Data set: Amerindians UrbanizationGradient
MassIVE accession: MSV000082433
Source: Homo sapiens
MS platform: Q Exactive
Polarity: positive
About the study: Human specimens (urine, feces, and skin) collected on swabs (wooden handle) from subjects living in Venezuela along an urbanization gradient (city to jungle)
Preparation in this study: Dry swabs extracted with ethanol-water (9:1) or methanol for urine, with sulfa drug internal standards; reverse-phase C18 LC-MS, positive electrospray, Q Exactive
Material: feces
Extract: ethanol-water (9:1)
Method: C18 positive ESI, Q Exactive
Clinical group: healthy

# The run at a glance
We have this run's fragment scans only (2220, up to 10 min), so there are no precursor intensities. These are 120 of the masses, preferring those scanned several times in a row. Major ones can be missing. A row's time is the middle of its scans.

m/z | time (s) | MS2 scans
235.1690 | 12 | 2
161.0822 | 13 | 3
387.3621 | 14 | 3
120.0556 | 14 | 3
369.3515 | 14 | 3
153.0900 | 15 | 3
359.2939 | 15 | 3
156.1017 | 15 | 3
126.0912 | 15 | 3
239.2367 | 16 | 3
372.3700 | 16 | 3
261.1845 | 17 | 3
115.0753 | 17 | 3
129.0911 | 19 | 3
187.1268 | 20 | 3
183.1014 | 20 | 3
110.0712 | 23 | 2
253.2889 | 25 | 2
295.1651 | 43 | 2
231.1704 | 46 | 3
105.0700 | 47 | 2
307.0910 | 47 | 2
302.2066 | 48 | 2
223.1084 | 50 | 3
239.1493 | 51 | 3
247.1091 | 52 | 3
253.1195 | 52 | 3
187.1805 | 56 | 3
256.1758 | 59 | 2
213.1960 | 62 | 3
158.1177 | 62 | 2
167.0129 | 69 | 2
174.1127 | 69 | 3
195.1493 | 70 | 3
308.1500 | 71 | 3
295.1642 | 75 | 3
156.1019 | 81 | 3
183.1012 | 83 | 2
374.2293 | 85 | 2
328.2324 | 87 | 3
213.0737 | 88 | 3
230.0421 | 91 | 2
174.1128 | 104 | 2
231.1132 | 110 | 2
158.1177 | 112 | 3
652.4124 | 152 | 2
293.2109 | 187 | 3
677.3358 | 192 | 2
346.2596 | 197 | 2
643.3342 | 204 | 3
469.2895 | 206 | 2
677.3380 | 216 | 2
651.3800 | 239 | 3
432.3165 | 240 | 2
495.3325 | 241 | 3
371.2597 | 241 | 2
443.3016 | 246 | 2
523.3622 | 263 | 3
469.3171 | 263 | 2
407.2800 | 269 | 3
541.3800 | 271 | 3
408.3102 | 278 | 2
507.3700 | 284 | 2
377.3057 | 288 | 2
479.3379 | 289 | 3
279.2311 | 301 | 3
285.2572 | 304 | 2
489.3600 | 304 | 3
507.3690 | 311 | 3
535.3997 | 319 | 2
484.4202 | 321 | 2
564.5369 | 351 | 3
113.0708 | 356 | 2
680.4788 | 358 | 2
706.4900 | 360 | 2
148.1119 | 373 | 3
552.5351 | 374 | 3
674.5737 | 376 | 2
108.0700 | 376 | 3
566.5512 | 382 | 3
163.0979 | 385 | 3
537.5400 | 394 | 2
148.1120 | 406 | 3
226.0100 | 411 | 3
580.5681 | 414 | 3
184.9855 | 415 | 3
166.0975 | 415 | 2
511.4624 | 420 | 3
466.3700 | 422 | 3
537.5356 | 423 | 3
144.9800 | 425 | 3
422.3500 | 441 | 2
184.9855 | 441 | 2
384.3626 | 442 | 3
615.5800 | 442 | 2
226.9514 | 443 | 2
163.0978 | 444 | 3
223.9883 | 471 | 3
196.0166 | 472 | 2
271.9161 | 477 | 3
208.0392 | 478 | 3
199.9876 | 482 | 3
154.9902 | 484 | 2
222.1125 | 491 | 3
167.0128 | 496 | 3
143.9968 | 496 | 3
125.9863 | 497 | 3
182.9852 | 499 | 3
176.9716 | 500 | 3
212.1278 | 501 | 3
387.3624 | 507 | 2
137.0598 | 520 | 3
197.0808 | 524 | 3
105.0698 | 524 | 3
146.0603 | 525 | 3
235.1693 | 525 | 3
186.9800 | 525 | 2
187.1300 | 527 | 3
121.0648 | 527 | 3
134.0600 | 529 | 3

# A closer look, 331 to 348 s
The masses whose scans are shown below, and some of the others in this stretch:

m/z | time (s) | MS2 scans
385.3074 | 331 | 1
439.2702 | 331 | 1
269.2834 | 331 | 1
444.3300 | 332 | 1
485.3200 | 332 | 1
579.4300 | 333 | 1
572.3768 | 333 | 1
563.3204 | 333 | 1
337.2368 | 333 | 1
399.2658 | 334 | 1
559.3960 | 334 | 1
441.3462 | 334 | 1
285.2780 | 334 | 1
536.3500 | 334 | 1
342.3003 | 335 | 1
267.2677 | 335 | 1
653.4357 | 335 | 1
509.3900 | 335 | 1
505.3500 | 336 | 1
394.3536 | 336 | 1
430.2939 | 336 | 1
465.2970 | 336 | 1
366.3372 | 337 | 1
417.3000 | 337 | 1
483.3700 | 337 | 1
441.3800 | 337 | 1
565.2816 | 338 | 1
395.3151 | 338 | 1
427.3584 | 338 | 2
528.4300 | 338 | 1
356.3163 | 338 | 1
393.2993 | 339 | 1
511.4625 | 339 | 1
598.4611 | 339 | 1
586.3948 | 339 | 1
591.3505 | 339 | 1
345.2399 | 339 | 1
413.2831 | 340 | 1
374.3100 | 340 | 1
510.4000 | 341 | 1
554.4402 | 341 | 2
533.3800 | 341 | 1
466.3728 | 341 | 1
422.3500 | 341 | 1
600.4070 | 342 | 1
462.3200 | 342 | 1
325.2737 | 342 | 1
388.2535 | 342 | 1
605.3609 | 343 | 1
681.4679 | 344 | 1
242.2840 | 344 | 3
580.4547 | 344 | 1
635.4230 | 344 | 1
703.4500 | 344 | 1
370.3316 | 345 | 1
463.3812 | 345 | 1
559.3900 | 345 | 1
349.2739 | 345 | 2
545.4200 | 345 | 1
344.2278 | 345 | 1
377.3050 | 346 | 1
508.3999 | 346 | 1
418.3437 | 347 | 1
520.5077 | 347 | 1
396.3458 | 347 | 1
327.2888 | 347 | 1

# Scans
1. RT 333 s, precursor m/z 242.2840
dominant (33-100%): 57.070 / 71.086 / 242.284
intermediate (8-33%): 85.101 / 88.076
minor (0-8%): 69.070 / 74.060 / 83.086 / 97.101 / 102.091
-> Assigned ions: 85.101 C6H13+, 71.086 C5H11+, 57.070 C4H9+. Ion formula C16H36N+; adduct and structure open. (p = 1.00) Class: Organonitrogen compounds.

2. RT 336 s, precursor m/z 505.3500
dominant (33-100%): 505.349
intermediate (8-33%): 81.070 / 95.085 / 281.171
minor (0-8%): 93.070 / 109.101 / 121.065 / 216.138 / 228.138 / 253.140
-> C28H50NaO6+; most likely C28H50O6 as [M+Na]+. No structure assigned. (p = 0.76)

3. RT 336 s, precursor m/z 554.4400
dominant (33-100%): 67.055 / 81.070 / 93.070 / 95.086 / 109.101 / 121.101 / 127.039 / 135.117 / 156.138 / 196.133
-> Assigned ions: 196.133 C11H18NO2+, 156.138 C9H18NO+, 109.101 C8H13+, 95.086 C7H11+, 81.070 C6H9+, 67.055 C5H7+. Ion formula C32H60NO6+; adduct and structure open. (p = 0.92)

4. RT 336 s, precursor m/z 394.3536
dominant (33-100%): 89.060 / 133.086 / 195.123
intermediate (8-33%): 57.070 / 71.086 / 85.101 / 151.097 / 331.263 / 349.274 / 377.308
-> Peaks explained: 195.123 C8H19O5+, 71.086 C5H11+. C21H48NO5+; most likely C21H44O5 as [M+NH4]+. No structure assigned. (p = 0.94)

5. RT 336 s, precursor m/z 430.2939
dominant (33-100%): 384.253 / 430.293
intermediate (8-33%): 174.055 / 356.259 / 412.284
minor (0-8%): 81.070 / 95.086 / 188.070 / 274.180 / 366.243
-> Assigned ions: 412.284 C26H38NO3+, 384.253 C24H34NO3+, 174.055 C10H8NO2+. Best ion formula, uncertain: C26H40NO4+. (p = 0.85)

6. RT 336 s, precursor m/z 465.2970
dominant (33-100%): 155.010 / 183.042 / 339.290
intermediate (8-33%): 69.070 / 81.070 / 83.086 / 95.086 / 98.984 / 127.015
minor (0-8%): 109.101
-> Assigned ions: 183.042 C5H12O5P+, 155.010 C3H8O5P+. Tentatively CCCCCCCCC=CCCCCCCCC(=O)OCC(O)COP(=O)(O)OCC or a related isomer (C23H45O7P, [M+H]+). (p = 0.51)

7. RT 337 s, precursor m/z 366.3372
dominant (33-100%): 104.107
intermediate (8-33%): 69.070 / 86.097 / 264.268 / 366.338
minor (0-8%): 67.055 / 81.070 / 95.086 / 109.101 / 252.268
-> Assigned ions: 264.268 C18H34N+, 104.107 C5H14NO+, 86.097 C5H12N+. Tentatively N-[(2S)-1-hydroxypentan-2-yl]octadeca-9,12-dienamide, CCCCCC=CCC=CCCCCCCCC(=O)NC(CO)CCC or a related isomer (C23H43NO2, [M+H]+). (p = 0.50).
Ranked candidates for C23H43NO2 [M+H]+:
  N-[(2S)-1-hydroxypentan-2-yl]octadeca-9,12-dienamide, CCCCCC=CCC=CCCCCCCCC(=O)NC(CO)CCC 0.27
  CCCCCC=CCC=CCCCCCCCC(=O)NC(CO)C(C)C 0.21
  none of these 0.52

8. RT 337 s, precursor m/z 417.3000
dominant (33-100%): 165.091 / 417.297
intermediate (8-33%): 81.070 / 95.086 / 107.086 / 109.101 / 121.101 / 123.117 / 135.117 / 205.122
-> Fragments: 165.091 C10H13O2+, 95.086 C7H11+, 81.070 C6H9+. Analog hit: Lithocholic acid | CC(CCC(=O)O)C1CCC2C3CCC4CC(O)CCC4(C)C3CCC12C | [M+H-H2O]+ | delta +58.0055 | +C2H2O2. That gives C26H41O4+. Treat the relationship as a lead only.

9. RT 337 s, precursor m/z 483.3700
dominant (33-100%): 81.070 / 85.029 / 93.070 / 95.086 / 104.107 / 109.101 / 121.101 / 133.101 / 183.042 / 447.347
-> Comes out with scan 2, and together they fit one molecule, C28H50O6, as [M+Na]+ there and [M+H]+ here. The ion is then C28H51O6+.

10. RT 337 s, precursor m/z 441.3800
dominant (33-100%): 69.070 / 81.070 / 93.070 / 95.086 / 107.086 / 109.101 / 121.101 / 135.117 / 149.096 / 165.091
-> Formula candidates: C24H49N4O3+, score 0.82. Top candidate: [M+H]+ of C24H48N4O3. If C24H49N4O3+: assigned ions: 109.101 C8H13+, 95.086 C7H11+. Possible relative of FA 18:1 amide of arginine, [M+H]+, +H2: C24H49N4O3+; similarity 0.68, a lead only.

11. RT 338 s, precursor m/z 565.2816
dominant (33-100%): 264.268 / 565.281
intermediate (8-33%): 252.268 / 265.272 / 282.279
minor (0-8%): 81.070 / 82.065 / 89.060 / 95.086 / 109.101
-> By mass alone: 95.086 C7H11+, 89.060 C4H9O2+, 81.070 C6H9+.

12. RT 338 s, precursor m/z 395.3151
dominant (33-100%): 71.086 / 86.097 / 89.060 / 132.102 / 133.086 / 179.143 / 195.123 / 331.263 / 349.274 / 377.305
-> Losses from the precursor: H2O to 377.305, C2H6O to 349.274. By mass alone: 89.060 C4H9O2+, 86.097 C5H12N+, 71.086 C5H11+. Possible markers: 89.060 (polyethylene glycol unit), 86.097 (leucine or isoleucine immonium).

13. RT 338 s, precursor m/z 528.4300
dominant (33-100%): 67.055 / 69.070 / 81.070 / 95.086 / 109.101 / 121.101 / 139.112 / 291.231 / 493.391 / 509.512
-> Losses from the precursor: H2O + NH3 to 493.391. By mass alone: 109.101 C8H13+, 95.086 C7H11+, 81.070 C6H9+, 69.070 C5H9+, 67.055 C5H7+.

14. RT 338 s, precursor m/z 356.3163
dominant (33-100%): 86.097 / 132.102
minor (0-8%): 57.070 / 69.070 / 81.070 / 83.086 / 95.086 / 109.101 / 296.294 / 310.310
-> Diagnostic: 86.097 leucine/isoleucine immonium. Level 2: C21H41NO3 | [M+H]+ | CCCCCCCCCCCCCCC(=O)NC(CC(C)C)C(=O)O Chain isomers are possible.

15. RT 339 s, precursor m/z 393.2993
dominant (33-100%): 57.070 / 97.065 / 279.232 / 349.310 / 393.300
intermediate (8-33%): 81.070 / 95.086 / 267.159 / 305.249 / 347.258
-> Peaks explained: 349.310 C23H41O2+, 347.258 C22H35O3+, 279.232 C18H31O2+, 267.159 C15H23O4+, 97.065 C6H9O+, 57.070 C4H9+. Level 4: C24H41O4+.

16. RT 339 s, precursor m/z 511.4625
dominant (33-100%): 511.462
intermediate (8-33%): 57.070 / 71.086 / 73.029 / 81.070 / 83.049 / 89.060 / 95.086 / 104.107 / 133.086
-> By mass alone: 89.060 C4H9O2+, 81.070 C6H9+, 73.029 C3H5O2+, 71.086 C5H11+, 57.070 C4H9+. Possible markers: 89.060 (polyethylene glycol unit).

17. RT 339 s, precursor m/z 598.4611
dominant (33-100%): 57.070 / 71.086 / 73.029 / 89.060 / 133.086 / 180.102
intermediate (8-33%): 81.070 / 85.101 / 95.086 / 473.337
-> By mass alone: 95.086 C7H11+, 89.060 C4H9O2+, 73.029 C3H5O2+, 71.086 C5H11+, 57.070 C4H9+. Possible markers: 89.060 (polyethylene glycol unit).

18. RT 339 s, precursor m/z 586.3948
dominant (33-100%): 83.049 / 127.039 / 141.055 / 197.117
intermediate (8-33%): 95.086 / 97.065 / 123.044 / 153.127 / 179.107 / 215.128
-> Assigned ions: 197.117 C11H17O3+, 141.055 C7H9O3+, 127.039 C6H7O3+, 83.049 C5H7O+. C31H56NO9+; most likely C31H52O9 as [M+NH4]+. No structure assigned. (p = 0.78)

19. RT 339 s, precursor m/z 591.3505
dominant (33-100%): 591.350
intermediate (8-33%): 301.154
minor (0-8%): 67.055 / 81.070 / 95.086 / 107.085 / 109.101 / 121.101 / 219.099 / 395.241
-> Comes out with scan 18, and together they fit one molecule, C31H52O9, as [M+NH4]+ there and [M+Na]+ here. The ion is then C31H52NaO9+.

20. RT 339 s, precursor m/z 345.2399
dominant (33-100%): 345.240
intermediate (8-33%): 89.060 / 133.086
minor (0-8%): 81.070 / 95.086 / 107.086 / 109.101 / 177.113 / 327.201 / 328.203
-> Best ion formula, uncertain: C20H34NaO3+. Another ion of the same compound would help confirm this. (p = 0.89)

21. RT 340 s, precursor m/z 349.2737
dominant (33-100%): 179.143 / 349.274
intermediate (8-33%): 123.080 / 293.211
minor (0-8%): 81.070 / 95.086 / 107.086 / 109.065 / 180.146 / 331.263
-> Assigned ions: 331.263 C22H35O2+, 293.211 C18H29O3+, 179.143 C12H19O+, 123.080 C8H11O+. Ion formula C22H37O3+; adduct and structure open. (p = 1.00) Class: Fatty Acyls.

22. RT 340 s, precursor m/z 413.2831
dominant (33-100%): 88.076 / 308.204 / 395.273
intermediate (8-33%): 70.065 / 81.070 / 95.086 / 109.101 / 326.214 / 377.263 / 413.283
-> Losses from the precursor: H2O to 395.273, 2 H2O to 377.263. Assigned product ions: 395.273 C22H39N2O2S+, 308.204 C18H30NOS+, 88.076 C4H10NO+. Best ion formula, uncertain: C22H41N2O3S+. (p = 0.70)

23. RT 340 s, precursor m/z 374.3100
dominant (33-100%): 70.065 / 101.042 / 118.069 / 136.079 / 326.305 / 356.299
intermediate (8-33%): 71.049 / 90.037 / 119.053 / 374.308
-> Losses from the precursor: H2O to 356.299, CH4S to 326.305. By mass alone: 71.049 C4H7O+, 70.065 C4H8N+. Possible markers: 70.065 (proline immonium). Formula candidates: C21H44NO2S+, score 0.60. Top candidate: [M+H]+ of C21H43NO2S.

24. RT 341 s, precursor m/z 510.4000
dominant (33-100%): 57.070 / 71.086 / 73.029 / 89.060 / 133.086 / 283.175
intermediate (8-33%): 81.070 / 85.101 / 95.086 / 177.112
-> Assigned product ions: 283.175 C12H27O7+, 133.086 C6H13O3+, 89.060 C4H9O2+, 73.029 C3H5O2+, 71.086 C5H11+, 57.070 C4H9+. C26H56NO8+; most likely C26H52O8 as [M+NH4]+. No structure assigned. (p = 0.88).
Ranked candidates for C26H52O8 [M+NH4]+:
  CCCCCCCCCCCCCC(=O)OCCOCCOCCOCCOCCOCCO 0.35
  CCCCCCCCCCCCCOCCOCCOCCOCCOCCOCCC(=O)O 0.06
  none of these 0.59

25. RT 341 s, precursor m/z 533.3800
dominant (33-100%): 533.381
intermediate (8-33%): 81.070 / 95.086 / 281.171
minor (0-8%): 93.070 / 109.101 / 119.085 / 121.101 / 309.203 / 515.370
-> Losses from the precursor: H2O to 515.370. Best ion formula, uncertain: C30H54NaO6+. Another ion of the same compound would help confirm this. (p = 0.56)

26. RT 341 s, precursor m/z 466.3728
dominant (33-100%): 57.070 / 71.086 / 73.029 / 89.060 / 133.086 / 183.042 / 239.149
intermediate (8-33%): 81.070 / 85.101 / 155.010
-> C24H52NO7+; most likely C24H48O7 as [M+NH4]+. No structure assigned. This scan alone may not settle the call. (p = 0.83).
Ranked candidates for C24H48O7 [M+NH4]+:
  CCCCCCCCCCCCCC(=O)OCCOCCOCCOCCOCCO 0.06
  CCCCCCCCCCCCCOCCOCCOCCOCCOCCOC=O (in silico) 0.05
  CCCCCCCCCCCCOCCOCCOCCOCCOCCOC(C)=O 0.03
  none of these 0.86

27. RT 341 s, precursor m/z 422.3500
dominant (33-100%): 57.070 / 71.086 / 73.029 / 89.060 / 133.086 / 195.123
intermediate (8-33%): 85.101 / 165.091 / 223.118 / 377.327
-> Fragments: 195.123 C8H19O5+, 73.029 C3H5O2+, 71.086 C5H11+. C22H48NO6+; most likely C22H44O6 as [M+NH4]+. No structure assigned. (p = 0.90).
Ranked candidates for C22H44O6 [M+NH4]+:
  CCCCCCCCCCCCCOCCOCCOCCOCCOC=O (in silico) 0.20
  none of these 0.80

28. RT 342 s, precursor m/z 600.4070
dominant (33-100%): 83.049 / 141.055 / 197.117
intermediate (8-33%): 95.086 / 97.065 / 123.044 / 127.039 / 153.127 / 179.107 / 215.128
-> By mass alone: 95.086 C7H11+. Formula candidates: C39H54NO4+, score 0.11.

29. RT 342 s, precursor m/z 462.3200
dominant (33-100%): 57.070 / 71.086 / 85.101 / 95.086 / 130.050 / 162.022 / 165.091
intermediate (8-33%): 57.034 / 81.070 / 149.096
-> By mass alone: 130.050 C5H8NO3+, 95.086 C7H11+, 85.101 C6H13+, 71.086 C5H11+, 57.070 C4H9+.

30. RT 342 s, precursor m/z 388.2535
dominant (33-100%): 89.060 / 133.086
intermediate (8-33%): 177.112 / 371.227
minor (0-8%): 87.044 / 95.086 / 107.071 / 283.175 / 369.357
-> Assigned product ions: 371.227 C16H35O9+, 177.112 C8H17O4+, 133.086 C6H13O3+, 89.060 C4H9O2+. [M+NH4]+ of C16H34O9: Octaethylene glycol, OCCOCCOCCOCCOCCOCCOCCOCCO, or an isomer much like it. (p = 0.92).
Ranked candidates for C16H34O9 [M+NH4]+:
  Octaethylene glycol, OCCOCCOCCOCCOCCOCCOCCOCCO 0.45
  none of these 0.55

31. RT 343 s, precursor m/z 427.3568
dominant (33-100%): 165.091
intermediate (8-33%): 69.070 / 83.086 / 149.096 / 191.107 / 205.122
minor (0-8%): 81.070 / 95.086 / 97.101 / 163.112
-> Assigned product ions: 205.122 C13H17O2+, 165.091 C10H13O2+, 83.086 C6H11+, 69.070 C5H9+. Tentatively CC(C)=CCCC(C)=CCCC(C)CCCC1(C)CCc2c(C)c(O)c(C)c(C)c2O1 or a related isomer (C29H46O2, [M+H]+). (p = 0.52).
Ranked candidates for C29H46O2 [M+H]+:
  CC(C)=CCCC(C)=CCCC(C)CCCC1(C)CCc2c(C)c(O)c(C)c(C)c2O1 0.48
  none of these 0.52

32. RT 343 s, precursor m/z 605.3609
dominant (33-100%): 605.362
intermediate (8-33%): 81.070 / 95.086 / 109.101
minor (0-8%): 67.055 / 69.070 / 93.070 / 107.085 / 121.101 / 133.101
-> By mass alone: 109.101 C8H13+, 107.085 C8H11+, 95.086 C7H11+, 81.070 C6H9+, 67.055 C5H7+.

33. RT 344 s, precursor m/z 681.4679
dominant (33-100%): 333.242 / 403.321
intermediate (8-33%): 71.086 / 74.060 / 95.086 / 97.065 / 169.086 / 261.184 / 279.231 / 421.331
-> By mass alone: 95.086 C7H11+, 74.060 C3H8NO+, 71.086 C5H11+. Formula candidates: C37H65N2O9+, score 0.11.

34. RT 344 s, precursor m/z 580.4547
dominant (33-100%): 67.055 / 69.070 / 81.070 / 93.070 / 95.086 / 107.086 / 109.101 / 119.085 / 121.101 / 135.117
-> Best ion formula, uncertain: C32H63NNaO6+. Another ion of the same compound would help confirm this. (p = 0.70)

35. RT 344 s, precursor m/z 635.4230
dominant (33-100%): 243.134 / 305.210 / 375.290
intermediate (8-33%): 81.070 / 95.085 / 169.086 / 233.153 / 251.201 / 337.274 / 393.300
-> By mass alone: 95.085 C7H11+, 81.070 C6H9+.

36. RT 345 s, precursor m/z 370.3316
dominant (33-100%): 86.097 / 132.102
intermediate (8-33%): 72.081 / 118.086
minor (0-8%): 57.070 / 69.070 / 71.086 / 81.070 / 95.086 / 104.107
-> Peaks explained: 132.102 C6H14NO2+, 118.086 C5H12NO2+, 86.097 C5H12N+, 72.081 C4H10N+. C22H44NO3+; most likely C22H43NO3 as [M+H]+. No structure assigned. (p = 0.99)

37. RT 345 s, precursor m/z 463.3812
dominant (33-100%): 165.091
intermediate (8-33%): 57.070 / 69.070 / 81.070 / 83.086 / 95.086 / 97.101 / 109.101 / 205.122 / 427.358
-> Losses from the precursor: 2 H2O to 427.358. Assigned product ions: 427.358 C29H47O2+, 165.091 C10H13O2+, 69.070 C5H9+. Tentatively Cc1c(C)c2c(c(C)c1O)CCC(C)(CCCC(C)CCCC(C)(O)CCCC(C)(C)O)O2 or a related isomer (C29H50O4, [M+H]+). (p = 0.51). Class: Prenol lipids.
Ranked candidates for C29H50O4 [M+H]+:
  Cc1c(C)c2c(c(C)c1O)CCC(C)(CCCC(C)CCCC(C)(O)CCCC(C)(C)O)O2 0.15
  Cc1c(C)c2c(c(C)c1O)CCC(C)(CCCC(C)CC(O)CC(C)CCCC(C)(C)O)O2 0.05
  none of these 0.80

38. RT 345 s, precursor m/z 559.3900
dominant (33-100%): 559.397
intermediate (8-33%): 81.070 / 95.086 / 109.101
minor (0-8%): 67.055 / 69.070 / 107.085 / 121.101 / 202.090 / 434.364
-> By mass alone: 109.101 C8H13+, 107.085 C8H11+, 95.086 C7H11+, 81.070 C6H9+, 67.055 C5H7+. Formula candidates: C36H51N2O3+, score 0.48.

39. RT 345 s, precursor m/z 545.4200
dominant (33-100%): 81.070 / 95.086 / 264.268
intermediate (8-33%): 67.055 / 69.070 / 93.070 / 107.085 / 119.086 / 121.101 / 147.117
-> Best ion formula, uncertain: C34H57O5+. This scan alone may not settle the call. (p = 0.88)

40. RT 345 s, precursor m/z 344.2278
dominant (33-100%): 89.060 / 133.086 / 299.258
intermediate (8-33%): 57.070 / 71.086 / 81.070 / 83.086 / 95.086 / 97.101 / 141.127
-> Peaks explained: 141.127 C9H17O+, 133.086 C6H13O3+, 89.060 C4H9O2+, 81.070 C6H9+. Best ion formula, uncertain: C14H34NO8+. (p = 0.66)

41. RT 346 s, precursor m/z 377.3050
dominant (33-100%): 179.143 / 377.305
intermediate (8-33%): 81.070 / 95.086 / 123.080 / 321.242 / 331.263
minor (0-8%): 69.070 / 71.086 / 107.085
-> Fragments: 331.263 C22H35O2+, 179.143 C12H19O+, 123.080 C8H11O+, 81.070 C6H9+. C24H41O3+; most likely C24H40O3 as [M+H]+. No structure assigned. (p = 0.86). Class: Fatty Acyls.
Ranked candidates for C24H40O3 [M+H]+:
  CCCCCc1oc(C=CCCCCCCCCC(=O)OCC)c(C)c1C (in silico) 0.16
  none of these 0.84

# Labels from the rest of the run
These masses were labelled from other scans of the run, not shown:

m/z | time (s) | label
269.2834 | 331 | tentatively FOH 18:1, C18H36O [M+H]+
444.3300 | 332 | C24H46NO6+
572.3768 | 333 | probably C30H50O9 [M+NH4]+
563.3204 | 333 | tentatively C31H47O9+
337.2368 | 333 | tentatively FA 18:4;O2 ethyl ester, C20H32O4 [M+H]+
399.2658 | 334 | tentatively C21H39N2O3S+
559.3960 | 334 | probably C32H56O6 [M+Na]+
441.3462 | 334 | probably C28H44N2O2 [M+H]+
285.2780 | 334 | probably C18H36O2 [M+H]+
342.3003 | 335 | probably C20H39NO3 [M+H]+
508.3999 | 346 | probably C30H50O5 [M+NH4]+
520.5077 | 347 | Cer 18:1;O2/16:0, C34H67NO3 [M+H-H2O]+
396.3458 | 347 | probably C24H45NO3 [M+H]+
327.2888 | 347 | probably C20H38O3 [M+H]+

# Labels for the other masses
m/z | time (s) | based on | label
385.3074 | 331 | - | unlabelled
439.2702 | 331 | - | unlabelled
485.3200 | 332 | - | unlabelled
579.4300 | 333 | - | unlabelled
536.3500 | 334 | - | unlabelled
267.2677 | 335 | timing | probably [M+H-H2O]+ of the molecule that gives 285.2780 (C18H36O2)
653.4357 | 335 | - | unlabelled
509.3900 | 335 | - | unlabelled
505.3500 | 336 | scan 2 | probably C28H50O6 [M+Na]+
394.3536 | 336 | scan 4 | probably C21H44O5 [M+NH4]+
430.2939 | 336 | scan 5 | tentatively C26H40NO4+
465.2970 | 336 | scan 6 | tentatively CCCCCCCCC=CCCCCCCCC(=O)OCC(O)COP(=O)(O)OCC or an isomer, C23H45O7P [M+H]+
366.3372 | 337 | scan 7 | tentatively N-[(2S)-1-hydroxypentan-2-yl]octadeca-9,12-dienamide or an isomer, C23H43NO2 [M+H]+
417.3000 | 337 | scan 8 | C26H41O4+
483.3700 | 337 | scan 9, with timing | probably [M+H]+ of the molecule that gives 505.3500 (C28H50O6)
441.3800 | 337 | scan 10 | unlabelled
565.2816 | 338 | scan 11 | unlabelled
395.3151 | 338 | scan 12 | unlabelled
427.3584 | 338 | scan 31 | tentatively CC(C)=CCCC(C)=CCCC(C)CCCC1(C)CCc2c(C)c(O)c(C)c(C)c2O1 or an isomer, C29H46O2 [M+H]+
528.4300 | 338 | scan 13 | unlabelled
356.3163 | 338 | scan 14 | putatively CCCCCCCCCCCCCCC(=O)NC(CC(C)C)C(=O)O or an isomer, C21H41NO3 [M+H]+
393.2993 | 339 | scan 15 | C24H41O4+
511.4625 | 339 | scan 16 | unlabelled
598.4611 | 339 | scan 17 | unlabelled
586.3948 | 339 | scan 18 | probably C31H52O9 [M+NH4]+
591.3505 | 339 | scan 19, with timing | probably [M+Na]+ of the molecule that gives 586.3948 (C31H52O9)
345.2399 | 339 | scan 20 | tentatively C20H34NaO3+
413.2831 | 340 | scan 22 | tentatively C22H41N2O3S+
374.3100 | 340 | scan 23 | unlabelled
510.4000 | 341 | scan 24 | probably C26H52O8 [M+NH4]+
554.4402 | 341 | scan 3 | C32H60NO6+
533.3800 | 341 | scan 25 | tentatively C30H54NaO6+
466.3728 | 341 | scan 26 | probably C24H48O7 [M+NH4]+
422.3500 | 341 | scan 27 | probably C22H44O6 [M+NH4]+
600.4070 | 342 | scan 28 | unlabelled
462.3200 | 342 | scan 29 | unlabelled
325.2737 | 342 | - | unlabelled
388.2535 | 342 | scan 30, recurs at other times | Octaethylene glycol or an isomer, C16H34O9 [M+NH4]+, usually a lab contaminant (perhaps background, or a peak's tail)
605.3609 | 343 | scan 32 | unlabelled
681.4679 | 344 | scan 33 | unlabelled
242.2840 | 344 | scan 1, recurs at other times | C16H36N+ (perhaps background, or a peak's tail)
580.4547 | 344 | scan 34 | tentatively C32H63NNaO6+
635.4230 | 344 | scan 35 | unlabelled
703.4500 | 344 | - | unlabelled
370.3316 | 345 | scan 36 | probably C22H43NO3 [M+H]+
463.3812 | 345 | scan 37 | tentatively Cc1c(C)c2c(c(C)c1O)CCC(C)(CCCC(C)CCCC(C)(O)CCCC(C)(C)O)O2 or an isomer, C29H50O4 [M+H]+
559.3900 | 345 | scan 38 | unlabelled
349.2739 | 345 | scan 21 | C22H37O3+
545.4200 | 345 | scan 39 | tentatively C34H57O5+
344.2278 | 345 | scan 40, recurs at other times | tentatively C14H34NO8+ (perhaps background, or a peak's tail)
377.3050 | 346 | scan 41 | probably C24H40O3 [M+H]+
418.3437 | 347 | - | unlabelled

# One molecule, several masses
- At 334 s, 2 masses probably come from one molecule, C18H36O2: 285.2780 [M+H]+ and 267.2677 [M+H-H2O]+.
- At 336 s, 2 masses probably come from one molecule, C28H50O6: 505.3500 [M+Na]+ and 483.3700 [M+H]+.
- At 339 s, 2 masses probably come from one molecule, C31H52O9: 586.3948 [M+NH4]+ and 591.3505 [M+Na]+.